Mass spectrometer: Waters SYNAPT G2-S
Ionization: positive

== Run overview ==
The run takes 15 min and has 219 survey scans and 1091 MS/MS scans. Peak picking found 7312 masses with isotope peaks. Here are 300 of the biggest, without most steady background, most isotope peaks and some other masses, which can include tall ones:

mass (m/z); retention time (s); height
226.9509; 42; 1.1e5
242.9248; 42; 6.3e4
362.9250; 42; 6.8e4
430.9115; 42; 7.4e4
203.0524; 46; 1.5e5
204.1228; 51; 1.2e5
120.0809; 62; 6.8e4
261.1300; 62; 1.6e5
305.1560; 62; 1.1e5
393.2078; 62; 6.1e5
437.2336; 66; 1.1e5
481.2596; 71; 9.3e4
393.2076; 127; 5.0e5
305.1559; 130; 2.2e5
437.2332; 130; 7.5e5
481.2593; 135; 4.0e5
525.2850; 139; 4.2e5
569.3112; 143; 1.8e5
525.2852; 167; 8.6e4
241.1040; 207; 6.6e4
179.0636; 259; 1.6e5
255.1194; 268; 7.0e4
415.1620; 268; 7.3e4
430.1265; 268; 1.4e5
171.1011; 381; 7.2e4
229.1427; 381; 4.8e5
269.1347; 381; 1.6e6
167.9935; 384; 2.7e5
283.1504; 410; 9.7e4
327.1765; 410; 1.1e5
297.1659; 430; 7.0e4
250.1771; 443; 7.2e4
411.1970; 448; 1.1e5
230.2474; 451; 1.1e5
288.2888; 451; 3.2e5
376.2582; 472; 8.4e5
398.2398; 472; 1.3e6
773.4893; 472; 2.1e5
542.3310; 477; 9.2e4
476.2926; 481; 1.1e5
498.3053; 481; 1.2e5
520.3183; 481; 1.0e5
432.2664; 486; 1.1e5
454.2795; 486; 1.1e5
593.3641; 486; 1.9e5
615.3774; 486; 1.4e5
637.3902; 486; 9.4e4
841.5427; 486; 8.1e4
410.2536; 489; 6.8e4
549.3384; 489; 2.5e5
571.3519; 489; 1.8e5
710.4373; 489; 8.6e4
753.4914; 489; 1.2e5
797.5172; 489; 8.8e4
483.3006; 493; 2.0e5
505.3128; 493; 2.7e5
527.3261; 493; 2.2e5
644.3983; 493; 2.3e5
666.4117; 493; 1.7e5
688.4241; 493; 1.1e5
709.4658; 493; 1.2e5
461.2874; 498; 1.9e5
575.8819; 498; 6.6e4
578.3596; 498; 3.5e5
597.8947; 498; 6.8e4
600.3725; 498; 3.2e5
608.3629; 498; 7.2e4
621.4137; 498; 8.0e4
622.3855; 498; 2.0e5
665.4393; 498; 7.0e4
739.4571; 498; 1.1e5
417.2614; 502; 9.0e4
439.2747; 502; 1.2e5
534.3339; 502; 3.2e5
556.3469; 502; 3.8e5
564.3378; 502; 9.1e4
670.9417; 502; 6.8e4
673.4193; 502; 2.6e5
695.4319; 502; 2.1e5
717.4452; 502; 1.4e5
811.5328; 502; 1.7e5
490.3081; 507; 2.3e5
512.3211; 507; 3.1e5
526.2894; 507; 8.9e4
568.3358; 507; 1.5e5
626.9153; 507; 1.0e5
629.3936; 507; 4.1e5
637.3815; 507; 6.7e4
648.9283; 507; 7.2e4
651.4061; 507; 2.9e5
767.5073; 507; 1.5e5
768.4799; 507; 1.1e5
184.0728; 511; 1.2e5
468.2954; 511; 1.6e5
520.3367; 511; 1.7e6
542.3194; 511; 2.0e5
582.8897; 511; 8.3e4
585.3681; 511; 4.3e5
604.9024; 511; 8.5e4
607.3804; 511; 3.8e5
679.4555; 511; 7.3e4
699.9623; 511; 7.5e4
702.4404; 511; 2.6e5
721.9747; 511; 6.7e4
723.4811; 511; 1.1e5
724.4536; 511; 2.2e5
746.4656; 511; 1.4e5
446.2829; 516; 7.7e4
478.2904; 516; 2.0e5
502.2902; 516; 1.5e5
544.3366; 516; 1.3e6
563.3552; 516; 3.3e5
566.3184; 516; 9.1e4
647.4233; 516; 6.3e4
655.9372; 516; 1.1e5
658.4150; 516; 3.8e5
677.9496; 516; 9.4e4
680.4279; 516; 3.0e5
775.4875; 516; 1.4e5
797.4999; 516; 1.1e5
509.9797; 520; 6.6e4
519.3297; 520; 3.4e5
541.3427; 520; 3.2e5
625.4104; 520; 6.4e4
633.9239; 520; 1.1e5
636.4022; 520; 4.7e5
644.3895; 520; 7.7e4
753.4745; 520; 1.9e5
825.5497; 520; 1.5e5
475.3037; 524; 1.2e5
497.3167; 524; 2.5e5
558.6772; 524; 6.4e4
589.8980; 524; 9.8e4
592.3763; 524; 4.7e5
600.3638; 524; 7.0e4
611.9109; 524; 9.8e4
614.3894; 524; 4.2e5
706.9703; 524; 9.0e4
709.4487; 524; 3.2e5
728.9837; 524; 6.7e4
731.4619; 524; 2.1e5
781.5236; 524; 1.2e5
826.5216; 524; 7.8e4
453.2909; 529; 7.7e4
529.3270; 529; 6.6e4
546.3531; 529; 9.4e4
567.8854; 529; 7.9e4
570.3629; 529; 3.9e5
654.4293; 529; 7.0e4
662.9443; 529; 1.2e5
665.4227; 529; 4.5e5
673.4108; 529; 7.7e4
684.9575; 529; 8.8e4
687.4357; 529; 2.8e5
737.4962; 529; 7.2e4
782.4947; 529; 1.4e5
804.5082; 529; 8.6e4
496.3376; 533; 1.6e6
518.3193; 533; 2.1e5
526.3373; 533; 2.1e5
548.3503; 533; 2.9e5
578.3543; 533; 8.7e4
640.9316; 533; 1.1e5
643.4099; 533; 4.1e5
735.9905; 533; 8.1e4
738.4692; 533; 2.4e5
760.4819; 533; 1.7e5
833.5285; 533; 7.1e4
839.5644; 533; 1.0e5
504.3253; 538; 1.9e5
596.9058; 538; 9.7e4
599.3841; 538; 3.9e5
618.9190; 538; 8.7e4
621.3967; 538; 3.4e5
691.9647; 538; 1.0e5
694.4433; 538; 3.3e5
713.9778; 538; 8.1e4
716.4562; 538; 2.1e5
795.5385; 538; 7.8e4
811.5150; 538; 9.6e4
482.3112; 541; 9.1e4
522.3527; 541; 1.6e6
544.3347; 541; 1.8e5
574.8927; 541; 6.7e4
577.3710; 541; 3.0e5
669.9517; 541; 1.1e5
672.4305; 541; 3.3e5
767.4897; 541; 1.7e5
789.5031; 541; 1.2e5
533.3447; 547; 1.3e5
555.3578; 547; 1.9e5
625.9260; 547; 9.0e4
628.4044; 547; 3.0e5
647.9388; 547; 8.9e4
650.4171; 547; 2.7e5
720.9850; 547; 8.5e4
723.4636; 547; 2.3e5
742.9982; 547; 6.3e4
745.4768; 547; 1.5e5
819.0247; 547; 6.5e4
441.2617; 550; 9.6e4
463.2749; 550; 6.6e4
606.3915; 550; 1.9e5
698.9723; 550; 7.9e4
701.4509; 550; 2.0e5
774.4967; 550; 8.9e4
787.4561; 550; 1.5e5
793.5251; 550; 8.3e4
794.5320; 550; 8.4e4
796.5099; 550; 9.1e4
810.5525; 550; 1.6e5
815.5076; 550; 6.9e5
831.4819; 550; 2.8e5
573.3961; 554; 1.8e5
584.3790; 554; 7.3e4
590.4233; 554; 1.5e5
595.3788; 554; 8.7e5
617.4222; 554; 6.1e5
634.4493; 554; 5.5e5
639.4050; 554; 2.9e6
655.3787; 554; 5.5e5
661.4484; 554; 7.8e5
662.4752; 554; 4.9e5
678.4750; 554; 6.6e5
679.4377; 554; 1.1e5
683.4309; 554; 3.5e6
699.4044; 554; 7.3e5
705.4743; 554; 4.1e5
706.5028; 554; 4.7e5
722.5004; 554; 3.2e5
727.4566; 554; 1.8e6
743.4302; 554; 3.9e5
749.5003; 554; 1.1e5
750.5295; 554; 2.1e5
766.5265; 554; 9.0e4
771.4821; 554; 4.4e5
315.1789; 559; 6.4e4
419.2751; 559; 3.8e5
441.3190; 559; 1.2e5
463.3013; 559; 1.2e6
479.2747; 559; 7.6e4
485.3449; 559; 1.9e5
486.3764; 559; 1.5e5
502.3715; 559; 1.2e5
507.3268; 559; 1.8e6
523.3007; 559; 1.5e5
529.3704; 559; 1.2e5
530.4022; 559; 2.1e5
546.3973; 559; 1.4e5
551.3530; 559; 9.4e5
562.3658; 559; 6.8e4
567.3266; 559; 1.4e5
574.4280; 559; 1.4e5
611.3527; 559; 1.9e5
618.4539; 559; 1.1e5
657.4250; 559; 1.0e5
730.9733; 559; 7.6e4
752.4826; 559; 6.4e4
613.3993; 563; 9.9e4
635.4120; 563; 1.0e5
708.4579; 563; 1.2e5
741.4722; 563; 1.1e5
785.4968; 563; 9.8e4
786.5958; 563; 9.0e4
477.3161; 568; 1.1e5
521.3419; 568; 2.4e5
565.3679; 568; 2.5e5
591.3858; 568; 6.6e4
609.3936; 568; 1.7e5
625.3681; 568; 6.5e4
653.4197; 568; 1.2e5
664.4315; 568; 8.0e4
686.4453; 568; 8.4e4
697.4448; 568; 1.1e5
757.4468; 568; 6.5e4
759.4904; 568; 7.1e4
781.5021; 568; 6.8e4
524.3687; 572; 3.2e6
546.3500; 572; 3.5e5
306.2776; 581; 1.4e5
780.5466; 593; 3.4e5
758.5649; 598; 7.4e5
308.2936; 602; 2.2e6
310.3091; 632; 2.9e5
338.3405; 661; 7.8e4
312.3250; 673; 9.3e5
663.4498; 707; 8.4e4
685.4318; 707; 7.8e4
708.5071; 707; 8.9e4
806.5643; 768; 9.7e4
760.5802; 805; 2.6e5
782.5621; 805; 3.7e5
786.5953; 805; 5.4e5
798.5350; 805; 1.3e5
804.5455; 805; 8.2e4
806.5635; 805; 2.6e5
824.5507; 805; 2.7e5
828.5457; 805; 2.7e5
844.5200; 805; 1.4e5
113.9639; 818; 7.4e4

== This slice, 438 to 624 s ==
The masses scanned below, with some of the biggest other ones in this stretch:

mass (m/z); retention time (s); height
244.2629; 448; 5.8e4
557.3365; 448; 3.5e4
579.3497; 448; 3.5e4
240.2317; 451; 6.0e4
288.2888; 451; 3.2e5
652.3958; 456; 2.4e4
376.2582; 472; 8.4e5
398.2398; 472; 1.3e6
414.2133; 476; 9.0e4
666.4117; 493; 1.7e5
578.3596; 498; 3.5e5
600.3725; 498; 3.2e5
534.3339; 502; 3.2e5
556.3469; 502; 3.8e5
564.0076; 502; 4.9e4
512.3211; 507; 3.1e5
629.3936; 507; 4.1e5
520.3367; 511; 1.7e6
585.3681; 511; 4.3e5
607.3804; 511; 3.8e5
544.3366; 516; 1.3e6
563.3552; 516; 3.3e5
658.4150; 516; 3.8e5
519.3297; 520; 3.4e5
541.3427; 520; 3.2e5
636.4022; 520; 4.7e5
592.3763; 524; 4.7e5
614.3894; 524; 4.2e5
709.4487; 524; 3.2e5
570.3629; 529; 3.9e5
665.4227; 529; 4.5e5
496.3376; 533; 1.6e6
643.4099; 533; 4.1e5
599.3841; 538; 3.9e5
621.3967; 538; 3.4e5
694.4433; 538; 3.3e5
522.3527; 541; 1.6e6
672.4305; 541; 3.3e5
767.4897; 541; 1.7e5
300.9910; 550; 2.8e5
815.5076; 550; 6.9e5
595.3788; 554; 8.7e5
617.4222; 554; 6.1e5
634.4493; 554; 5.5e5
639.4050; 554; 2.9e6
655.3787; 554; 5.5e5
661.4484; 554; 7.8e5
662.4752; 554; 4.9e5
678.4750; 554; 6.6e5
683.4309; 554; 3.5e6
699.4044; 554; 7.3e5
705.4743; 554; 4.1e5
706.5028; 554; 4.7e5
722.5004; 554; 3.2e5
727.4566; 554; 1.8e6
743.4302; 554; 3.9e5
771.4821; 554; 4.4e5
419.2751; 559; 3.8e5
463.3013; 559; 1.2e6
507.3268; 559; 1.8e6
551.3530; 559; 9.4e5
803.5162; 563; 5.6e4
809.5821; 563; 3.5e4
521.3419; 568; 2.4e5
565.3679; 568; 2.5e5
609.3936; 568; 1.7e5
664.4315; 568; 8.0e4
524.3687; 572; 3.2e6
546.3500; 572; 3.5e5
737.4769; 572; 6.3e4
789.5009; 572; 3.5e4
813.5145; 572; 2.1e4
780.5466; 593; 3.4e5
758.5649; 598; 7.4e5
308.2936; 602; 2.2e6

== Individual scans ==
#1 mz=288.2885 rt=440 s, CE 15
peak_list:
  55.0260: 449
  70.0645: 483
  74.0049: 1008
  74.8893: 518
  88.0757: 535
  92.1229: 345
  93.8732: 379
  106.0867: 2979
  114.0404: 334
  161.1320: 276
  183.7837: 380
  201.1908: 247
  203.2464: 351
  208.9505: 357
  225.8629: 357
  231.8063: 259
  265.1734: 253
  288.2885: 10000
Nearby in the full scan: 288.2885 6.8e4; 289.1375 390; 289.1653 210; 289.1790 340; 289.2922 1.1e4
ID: Best ion formula, uncertain: C17H38NO2+.

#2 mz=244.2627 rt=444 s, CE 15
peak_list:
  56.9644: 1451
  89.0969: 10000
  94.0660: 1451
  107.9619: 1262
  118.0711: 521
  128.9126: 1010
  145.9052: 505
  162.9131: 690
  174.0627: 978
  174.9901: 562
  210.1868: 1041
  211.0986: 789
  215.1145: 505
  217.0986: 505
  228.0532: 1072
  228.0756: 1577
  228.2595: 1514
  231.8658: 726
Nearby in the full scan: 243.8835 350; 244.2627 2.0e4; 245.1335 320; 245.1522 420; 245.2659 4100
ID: Best ion formula, uncertain: C15H34NO+.

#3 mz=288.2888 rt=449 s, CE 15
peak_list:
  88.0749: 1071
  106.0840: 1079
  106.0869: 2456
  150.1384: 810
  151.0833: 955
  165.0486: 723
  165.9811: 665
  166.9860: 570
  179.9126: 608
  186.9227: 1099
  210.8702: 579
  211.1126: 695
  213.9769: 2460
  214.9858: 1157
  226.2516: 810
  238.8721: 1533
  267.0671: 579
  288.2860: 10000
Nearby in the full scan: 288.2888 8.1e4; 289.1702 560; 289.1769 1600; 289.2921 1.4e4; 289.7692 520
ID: Unknown.

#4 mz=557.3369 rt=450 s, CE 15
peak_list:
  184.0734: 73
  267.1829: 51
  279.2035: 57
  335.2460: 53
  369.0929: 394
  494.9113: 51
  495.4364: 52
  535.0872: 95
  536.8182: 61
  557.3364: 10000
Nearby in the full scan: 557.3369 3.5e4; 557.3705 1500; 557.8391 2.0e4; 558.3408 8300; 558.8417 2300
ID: Reads as multiply charged ion. Another ion of the same compound would help confirm this. Confidence 0.90.

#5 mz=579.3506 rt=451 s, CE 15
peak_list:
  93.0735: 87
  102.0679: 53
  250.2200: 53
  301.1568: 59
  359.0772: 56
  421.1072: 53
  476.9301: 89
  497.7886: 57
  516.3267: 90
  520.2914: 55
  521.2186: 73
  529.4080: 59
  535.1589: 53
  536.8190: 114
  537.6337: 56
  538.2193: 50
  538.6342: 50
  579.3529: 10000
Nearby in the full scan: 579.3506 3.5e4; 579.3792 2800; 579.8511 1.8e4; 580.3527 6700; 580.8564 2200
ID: Reads as multiply charged ion. Another ion of the same compound would help confirm this. Confidence 0.90.

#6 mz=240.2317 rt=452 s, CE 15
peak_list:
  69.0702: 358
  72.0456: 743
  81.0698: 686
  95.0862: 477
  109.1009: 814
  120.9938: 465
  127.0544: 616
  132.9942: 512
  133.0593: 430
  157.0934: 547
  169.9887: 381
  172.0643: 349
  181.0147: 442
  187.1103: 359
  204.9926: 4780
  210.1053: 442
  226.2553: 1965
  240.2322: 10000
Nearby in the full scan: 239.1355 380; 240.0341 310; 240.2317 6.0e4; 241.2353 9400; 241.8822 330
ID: The ion is C15H30NO+. May be an in-source fragment.

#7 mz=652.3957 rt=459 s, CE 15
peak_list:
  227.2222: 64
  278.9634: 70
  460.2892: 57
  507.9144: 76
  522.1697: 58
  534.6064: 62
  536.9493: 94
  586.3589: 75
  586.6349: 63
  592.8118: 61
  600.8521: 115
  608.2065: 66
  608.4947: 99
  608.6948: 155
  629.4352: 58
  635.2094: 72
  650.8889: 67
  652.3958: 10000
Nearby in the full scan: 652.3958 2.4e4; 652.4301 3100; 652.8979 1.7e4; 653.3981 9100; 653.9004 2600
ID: Reads as multiply charged ion. Another ion of the same compound would help confirm this. Confidence 0.90. The spectrum may be mixed.

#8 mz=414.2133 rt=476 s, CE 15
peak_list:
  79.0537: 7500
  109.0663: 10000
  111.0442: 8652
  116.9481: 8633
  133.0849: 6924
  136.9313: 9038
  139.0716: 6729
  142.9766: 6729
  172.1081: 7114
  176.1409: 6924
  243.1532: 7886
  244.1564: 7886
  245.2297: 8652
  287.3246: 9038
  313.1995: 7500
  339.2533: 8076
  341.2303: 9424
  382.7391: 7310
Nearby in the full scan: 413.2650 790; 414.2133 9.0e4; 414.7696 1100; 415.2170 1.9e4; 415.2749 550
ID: Best ion formula, uncertain: C21H33KN3O3+. Another ion of the same compound would help confirm this.

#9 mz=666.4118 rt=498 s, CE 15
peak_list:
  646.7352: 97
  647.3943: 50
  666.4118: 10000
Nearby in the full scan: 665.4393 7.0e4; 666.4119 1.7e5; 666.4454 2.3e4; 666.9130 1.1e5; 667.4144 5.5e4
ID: Reads as multiply charged ion. Another ion of the same compound would help confirm this. Confidence 0.90. The spectrum may be mixed.

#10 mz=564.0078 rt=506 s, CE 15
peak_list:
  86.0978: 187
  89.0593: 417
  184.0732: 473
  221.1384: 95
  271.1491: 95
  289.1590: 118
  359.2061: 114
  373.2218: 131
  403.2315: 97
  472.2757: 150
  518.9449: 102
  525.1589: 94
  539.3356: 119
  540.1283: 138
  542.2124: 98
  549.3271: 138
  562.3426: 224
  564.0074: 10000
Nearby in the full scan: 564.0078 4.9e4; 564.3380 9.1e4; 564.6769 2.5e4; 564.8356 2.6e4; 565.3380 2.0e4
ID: Unassigned. The spectrum may be mixed.

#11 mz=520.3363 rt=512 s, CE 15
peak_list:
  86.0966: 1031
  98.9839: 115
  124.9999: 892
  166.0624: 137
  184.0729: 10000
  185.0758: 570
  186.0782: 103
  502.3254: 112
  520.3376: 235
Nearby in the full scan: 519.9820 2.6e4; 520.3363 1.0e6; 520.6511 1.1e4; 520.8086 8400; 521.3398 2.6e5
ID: Probably LPC 18:2, C26H50NO7P, as [M+H]+. Confidence 0.84.
Peaks:
m/z 86.0966 C5H12N+
m/z 124.9999 C2H6O4P+
m/z 184.0729 C5H15NO4P+
m/z 520.3376 precursor

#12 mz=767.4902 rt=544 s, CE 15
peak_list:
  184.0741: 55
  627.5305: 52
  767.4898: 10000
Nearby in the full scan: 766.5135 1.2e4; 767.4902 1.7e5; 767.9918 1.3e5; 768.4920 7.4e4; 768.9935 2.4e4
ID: Reads as multiply charged ion. Another ion of the same compound would help confirm this. Confidence 0.90. The spectrum may be mixed.

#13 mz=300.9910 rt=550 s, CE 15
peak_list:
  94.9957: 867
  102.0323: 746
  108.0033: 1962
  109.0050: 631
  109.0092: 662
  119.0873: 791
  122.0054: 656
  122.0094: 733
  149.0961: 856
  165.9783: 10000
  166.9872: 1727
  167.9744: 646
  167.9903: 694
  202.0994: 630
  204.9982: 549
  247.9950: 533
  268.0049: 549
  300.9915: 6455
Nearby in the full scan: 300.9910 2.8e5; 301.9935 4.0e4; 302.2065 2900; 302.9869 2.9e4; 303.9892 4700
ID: Likely formula C14H8N2S3 ([M+H]+, ion C14H9N2S3+). Confidence 0.76.
Peaks:
m/z 94.9957 C5H3S+
m/z 108.0033 C6H4S+•
m/z 122.0054 C6H4NS+
m/z 165.9783 C7H4NS2+
m/z 166.9872 C7H5NS2+•
m/z 300.9915 precursor
Ranked candidates for C14H8N2S3 [M+H]+:
0.14 2-(1,3-benzothiazol-2-ylsulfanyl)-1,3-benzothiazole, c1ccc2sc(Sc3nc4ccccc4s3)nc2c1
0.86 other

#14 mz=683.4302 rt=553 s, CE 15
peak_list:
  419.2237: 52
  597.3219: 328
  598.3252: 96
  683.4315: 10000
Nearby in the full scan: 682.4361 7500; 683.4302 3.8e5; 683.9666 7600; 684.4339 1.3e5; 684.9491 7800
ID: Best ion formula, uncertain: C35H64NaO11+. Another ion of the same compound would help confirm this.

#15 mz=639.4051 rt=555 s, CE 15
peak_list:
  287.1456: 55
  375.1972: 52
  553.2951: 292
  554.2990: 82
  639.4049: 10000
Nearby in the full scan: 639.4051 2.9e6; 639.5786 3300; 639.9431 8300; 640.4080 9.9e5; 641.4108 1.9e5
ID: Best ion formula, uncertain: C33H60NaO10+. A better scan would help confirm this.

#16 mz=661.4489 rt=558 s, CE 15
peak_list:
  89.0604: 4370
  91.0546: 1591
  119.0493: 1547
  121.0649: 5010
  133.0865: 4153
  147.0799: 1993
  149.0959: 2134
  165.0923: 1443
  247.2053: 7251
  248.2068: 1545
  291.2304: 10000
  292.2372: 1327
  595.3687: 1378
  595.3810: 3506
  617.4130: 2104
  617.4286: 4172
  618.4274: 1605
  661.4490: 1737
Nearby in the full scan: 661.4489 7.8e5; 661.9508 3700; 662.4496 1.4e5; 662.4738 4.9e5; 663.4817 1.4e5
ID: Comes out with scan 14, and together they fit one molecule, C35H64O11, as [M+Na]+ there and [M+H]+ here. The ion is then C35H65O11+.
Peaks:
m/z 89.0604 C4H9O2+
m/z 91.0546 C7H7+
m/z 119.0493 C8H7O+
m/z 121.0649 C8H9O+
m/z 133.0865 C6H13O3+
m/z 147.0799 C10H11O+
m/z 149.0959 C10H13O+
m/z 165.0923 C10H13O2+
m/z 247.2053 C17H27O+
m/z 617.4286 C33H61O10+
m/z 661.4490 precursor

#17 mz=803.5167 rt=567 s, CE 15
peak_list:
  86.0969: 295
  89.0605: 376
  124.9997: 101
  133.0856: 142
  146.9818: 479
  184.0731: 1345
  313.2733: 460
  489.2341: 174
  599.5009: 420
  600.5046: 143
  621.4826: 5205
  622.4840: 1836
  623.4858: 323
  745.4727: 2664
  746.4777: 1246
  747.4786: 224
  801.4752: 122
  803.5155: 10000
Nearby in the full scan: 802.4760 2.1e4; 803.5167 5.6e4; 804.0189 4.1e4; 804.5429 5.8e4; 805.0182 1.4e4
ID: Unknown. The spectrum may be mixed.

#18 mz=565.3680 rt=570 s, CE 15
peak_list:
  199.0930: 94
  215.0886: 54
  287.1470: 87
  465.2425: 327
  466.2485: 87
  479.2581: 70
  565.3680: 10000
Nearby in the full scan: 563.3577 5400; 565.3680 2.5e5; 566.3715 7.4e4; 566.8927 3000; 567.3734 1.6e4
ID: Best ion formula, uncertain: C31H53N2O5S+. Another ion of the same compound would help confirm this. Confidence 0.50.
Peaks:
m/z 215.0886 C14H15S+
m/z 287.1470 C18H23OS+
m/z 465.2425 C24H37N2O5S+
m/z 479.2581 C25H39N2O5S+
m/z 565.3680 precursor

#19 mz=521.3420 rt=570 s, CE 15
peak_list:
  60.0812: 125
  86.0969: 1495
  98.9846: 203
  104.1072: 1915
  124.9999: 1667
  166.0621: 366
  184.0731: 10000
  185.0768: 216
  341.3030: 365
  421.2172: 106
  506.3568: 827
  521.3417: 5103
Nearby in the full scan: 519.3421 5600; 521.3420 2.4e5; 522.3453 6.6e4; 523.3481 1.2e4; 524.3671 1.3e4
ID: No annotation.

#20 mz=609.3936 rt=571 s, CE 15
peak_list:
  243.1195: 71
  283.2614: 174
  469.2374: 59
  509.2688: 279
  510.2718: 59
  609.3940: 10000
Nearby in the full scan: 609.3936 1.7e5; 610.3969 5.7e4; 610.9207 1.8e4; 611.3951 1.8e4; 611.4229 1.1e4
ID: The ion is C30H59NO9P+. The selected precursor is its M+1 isotope peak.

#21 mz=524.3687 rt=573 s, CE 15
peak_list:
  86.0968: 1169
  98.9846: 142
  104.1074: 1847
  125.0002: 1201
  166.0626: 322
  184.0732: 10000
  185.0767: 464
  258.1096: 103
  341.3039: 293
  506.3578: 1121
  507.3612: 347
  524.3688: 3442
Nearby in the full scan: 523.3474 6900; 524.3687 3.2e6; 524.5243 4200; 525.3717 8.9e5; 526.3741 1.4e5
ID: Level 3: LPC 18:0 | C26H54NO7P | [M+H]+.
Peaks:
m/z 86.0968 C5H12N+
m/z 104.1074 C5H14NO+
m/z 125.0002 C2H6O4P+
m/z 184.0732 C5H15NO4P+
m/z 524.3688 precursor

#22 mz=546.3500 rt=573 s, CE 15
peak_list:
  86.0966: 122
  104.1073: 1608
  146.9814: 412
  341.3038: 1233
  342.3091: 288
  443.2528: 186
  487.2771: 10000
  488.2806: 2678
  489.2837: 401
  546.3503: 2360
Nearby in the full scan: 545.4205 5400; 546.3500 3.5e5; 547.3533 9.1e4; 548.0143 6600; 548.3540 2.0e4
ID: Appears at about the same time as scan 21, and the two masses fit one molecule, C26H54NO7P, as [M+H]+ there and [M+Na]+ here. That would make the ion C26H54NNaO7P+.

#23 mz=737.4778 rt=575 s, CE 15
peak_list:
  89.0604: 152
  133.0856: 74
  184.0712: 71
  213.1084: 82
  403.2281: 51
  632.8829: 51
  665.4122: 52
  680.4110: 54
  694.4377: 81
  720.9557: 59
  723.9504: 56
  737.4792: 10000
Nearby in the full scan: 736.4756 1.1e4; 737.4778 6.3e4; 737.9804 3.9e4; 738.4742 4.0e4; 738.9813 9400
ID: Reads as multiply charged ion. Another ion of the same compound would help confirm this. Confidence 0.90. The spectrum may be mixed.

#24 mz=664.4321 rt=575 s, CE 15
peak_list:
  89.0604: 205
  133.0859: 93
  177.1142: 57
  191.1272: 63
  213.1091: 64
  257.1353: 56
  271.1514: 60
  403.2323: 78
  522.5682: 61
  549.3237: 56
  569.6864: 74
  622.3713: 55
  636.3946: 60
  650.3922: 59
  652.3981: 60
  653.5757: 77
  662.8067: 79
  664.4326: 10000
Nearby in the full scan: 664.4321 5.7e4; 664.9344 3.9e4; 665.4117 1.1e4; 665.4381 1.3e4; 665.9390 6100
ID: Best ion formula, uncertain: C30H66NO12S+. This spectrum alone may not be enough to confirm it. The spectrum may be mixed.

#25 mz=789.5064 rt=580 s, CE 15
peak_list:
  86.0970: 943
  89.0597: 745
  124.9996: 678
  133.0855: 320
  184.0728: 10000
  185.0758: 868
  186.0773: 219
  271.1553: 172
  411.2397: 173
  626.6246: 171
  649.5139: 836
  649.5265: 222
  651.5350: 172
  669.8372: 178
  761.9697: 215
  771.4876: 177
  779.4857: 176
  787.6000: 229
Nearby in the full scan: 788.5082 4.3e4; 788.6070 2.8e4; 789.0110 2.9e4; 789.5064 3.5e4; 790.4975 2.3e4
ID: Unassigned. The spectrum may be mixed.

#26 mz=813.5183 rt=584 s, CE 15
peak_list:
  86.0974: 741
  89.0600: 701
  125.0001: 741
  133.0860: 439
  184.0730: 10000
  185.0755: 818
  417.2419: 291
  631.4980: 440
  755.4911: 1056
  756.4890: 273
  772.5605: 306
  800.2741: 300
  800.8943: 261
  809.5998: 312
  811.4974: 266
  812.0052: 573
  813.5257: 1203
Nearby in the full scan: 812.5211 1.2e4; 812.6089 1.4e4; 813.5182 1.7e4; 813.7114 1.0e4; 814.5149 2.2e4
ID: No confident match or formula. The spectrum may be mixed.

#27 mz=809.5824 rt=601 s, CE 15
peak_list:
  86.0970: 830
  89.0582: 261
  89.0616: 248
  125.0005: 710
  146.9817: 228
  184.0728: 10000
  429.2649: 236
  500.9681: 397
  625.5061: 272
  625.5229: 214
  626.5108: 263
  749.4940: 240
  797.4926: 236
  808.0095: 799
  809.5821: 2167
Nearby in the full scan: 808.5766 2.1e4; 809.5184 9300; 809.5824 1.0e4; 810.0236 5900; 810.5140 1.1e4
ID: Best ion formula, uncertain: C44H84NNaO8P+. Confidence 0.89. Class: Glycerophospholipids. The selected precursor is its M+1 isotope peak. The spectrum may be mixed.

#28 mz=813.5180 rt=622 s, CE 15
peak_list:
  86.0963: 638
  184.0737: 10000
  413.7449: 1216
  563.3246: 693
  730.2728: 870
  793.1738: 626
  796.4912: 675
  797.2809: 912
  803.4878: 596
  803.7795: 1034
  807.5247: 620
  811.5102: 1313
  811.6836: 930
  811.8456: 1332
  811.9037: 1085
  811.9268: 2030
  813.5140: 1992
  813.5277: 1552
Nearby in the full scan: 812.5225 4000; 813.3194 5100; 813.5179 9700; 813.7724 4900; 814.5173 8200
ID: Unassigned. The spectrum may be mixed.

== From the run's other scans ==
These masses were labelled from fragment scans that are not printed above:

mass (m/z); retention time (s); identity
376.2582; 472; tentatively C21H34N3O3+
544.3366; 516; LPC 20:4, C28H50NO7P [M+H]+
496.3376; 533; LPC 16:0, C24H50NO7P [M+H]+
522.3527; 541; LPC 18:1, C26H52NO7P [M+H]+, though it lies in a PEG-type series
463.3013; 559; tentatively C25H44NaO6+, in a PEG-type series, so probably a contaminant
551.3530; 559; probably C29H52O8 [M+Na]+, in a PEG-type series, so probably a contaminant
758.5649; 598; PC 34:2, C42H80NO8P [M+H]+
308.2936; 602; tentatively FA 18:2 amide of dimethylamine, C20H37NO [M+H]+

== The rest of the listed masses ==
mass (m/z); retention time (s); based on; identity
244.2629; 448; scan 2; tentatively C15H34NO+
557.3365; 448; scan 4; probably a multiply charged ion, in a PEG-type series, so probably a contaminant
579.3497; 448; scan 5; probably a multiply charged ion, in a PEG-type series, so probably a contaminant
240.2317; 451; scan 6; probably C15H30NO+
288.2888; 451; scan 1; tentatively C17H38NO2+
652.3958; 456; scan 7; probably a multiply charged ion, in a PEG-type series, so probably a contaminant
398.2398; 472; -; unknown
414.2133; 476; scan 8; tentatively C21H33KN3O3+
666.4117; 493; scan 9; probably a multiply charged ion, in a PEG-type series, so probably a contaminant
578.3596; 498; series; likely a PEG-type polymer or detergent, in a series 44.026 Da apart in neutral mass
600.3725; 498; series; likely a PEG-type polymer or detergent, in a series 44.026 Da apart in neutral mass
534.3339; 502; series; likely a PEG-type polymer or detergent, in a series 44.026 Da apart in neutral mass
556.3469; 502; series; likely a PEG-type polymer or detergent, in a series 44.026 Da apart in neutral mass
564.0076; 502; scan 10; unknown
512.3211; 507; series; likely a PEG-type polymer or detergent, in a series 44.026 Da apart in neutral mass
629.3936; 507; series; likely a PEG-type polymer or detergent, in a series 44.026 Da apart in neutral mass
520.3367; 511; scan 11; likely LPC 18:2, C26H50NO7P [M+H]+
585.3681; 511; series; likely a PEG-type polymer or detergent, in a series 44.026 Da apart in neutral mass
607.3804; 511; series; likely a PEG-type polymer or detergent, in a series 44.026 Da apart in neutral mass
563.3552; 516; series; likely a PEG-type polymer or detergent, in a series 44.026 Da apart in neutral mass
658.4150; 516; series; likely a PEG-type polymer or detergent, in a series 44.026 Da apart in neutral mass
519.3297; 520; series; likely a PEG-type polymer or detergent, in a series 44.026 Da apart in neutral mass
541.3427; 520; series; likely a PEG-type polymer or detergent, in a series 44.026 Da apart in neutral mass
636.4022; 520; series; likely a PEG-type polymer or detergent, in a series 44.026 Da apart in neutral mass
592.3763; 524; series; likely a PEG-type polymer or detergent, in a series 44.026 Da apart in neutral mass
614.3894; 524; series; likely a PEG-type polymer or detergent, in a series 44.026 Da apart in neutral mass
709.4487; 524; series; likely a PEG-type polymer or detergent, in a series 44.026 Da apart in neutral mass
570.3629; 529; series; likely a PEG-type polymer or detergent, in a series 44.026 Da apart in neutral mass
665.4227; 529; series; likely a PEG-type polymer or detergent, in a series 44.026 Da apart in neutral mass
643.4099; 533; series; likely a PEG-type polymer or detergent, in a series 44.026 Da apart in neutral mass
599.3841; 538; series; likely a PEG-type polymer or detergent, in a series 44.026 Da apart in neutral mass
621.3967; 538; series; likely a PEG-type polymer or detergent, in a series 44.026 Da apart in neutral mass
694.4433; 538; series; likely a PEG-type polymer or detergent, in a series 44.026 Da apart in neutral mass
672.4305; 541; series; likely a PEG-type polymer or detergent, in a series 44.026 Da apart in neutral mass
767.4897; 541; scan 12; probably a multiply charged ion, in a PEG-type series, so probably a contaminant
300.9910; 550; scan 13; probably C14H8N2S3 [M+H]+
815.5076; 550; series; likely a PEG-type polymer or detergent, in a series 44.026 Da apart in neutral mass
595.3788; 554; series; likely a PEG-type polymer or detergent, in a series 44.026 Da apart in neutral mass
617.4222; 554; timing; probably [M+H]+ of the molecule that gives 639.4050 (tentatively C33H60O10), in a PEG-type series, so probably a contaminant
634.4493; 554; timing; probably [M+NH4]+ of the molecule that gives 639.4050 (tentatively C33H60O10), in a PEG-type series, so probably a contaminant
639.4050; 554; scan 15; tentatively C33H60NaO10+, which with 617.4222, 634.4493 and 655.3787 fits [M+Na]+ of C33H60O10, in a PEG-type series, so probably a contaminant
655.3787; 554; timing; probably [M+K]+ of the molecule that gives 639.4050 (tentatively C33H60O10), in a PEG-type series, so probably a contaminant
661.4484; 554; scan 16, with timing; probably [M+H]+ of the molecule that gives 683.4309 (tentatively C35H64O11), in a PEG-type series, so probably a contaminant
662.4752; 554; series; likely a PEG-type polymer or detergent, in a series 44.026 Da apart in neutral mass
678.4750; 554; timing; probably [M+NH4]+ of the molecule that gives 683.4309 (tentatively C35H64O11), in a PEG-type series, so probably a contaminant
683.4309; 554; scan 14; tentatively C35H64NaO11+, which with 661.4484, 678.4750 and 699.4044 fits [M+Na]+ of C35H64O11, in a PEG-type series, so probably a contaminant
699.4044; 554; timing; probably [M+K]+ of the molecule that gives 683.4309 (tentatively C35H64O11), in a PEG-type series, so probably a contaminant
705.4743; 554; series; likely a PEG-type polymer or detergent, in a series 44.026 Da apart in neutral mass
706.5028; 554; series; likely a PEG-type polymer or detergent, in a series 44.026 Da apart in neutral mass
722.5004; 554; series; likely a PEG-type polymer or detergent, in a series 44.026 Da apart in neutral mass
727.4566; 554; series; likely a PEG-type polymer or detergent, in a series 44.026 Da apart in neutral mass
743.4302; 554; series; likely a PEG-type polymer or detergent, in a series 44.026 Da apart in neutral mass
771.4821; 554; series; likely a PEG-type polymer or detergent, in a series 44.026 Da apart in neutral mass
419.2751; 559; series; likely a PEG-type polymer or detergent, in a series 44.026 Da apart in neutral mass
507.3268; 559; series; likely a PEG-type polymer or detergent, in a series 44.026 Da apart in neutral mass
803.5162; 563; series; likely a PEG-type polymer or detergent, in a series 44.026 Da apart in neutral mass
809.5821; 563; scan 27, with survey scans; probably an isotope peak of 808.5780
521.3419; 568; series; likely a PEG-type polymer or detergent, in a series 44.026 Da apart in neutral mass
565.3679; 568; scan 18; tentatively C31H53N2O5S+
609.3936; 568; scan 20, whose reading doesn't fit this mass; likely a PEG-type polymer or detergent, in a series 44.026 Da apart in neutral mass
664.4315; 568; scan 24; tentatively C30H66NO12S+ (the spectrum may be mixed), in a PEG-type series, so probably a contaminant
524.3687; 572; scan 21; LPC 18:0, C26H54NO7P [M+H]+
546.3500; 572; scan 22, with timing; probably [M+Na]+ of the molecule that gives 524.3687 (LPC 18:0)
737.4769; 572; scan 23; probably a multiply charged ion, in a PEG-type series, so probably a contaminant
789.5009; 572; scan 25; unknown
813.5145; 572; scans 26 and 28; unknown
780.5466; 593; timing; probably [M+Na]+ of the molecule that gives 758.5649 (PC 34:2)

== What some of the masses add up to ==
- At 554 s, 4 masses probably come from one molecule, C35H64O11, in a PEG-type series, so probably a contaminant: 683.4309 [M+Na]+, 661.4484 [M+H]+, 678.4750 [M+NH4]+ and 699.4044 [M+K]+.
- At 554 s, 4 masses probably come from one molecule, C33H60O10, in a PEG-type series, so probably a contaminant: 639.4050 [M+Na]+, 617.4222 [M+H]+, 634.4493 [M+NH4]+ and 655.3787 [M+K]+.
- At 572 s, 2 masses probably come from one molecule, LPC 18:0 (C26H54NO7P): 524.3687 [M+H]+ and 546.3500 [M+Na]+.
- At 598 s, 2 masses probably come from one molecule, PC 34:2 (C42H80NO8P): 758.5649 [M+H]+ and 780.5466 [M+Na]+.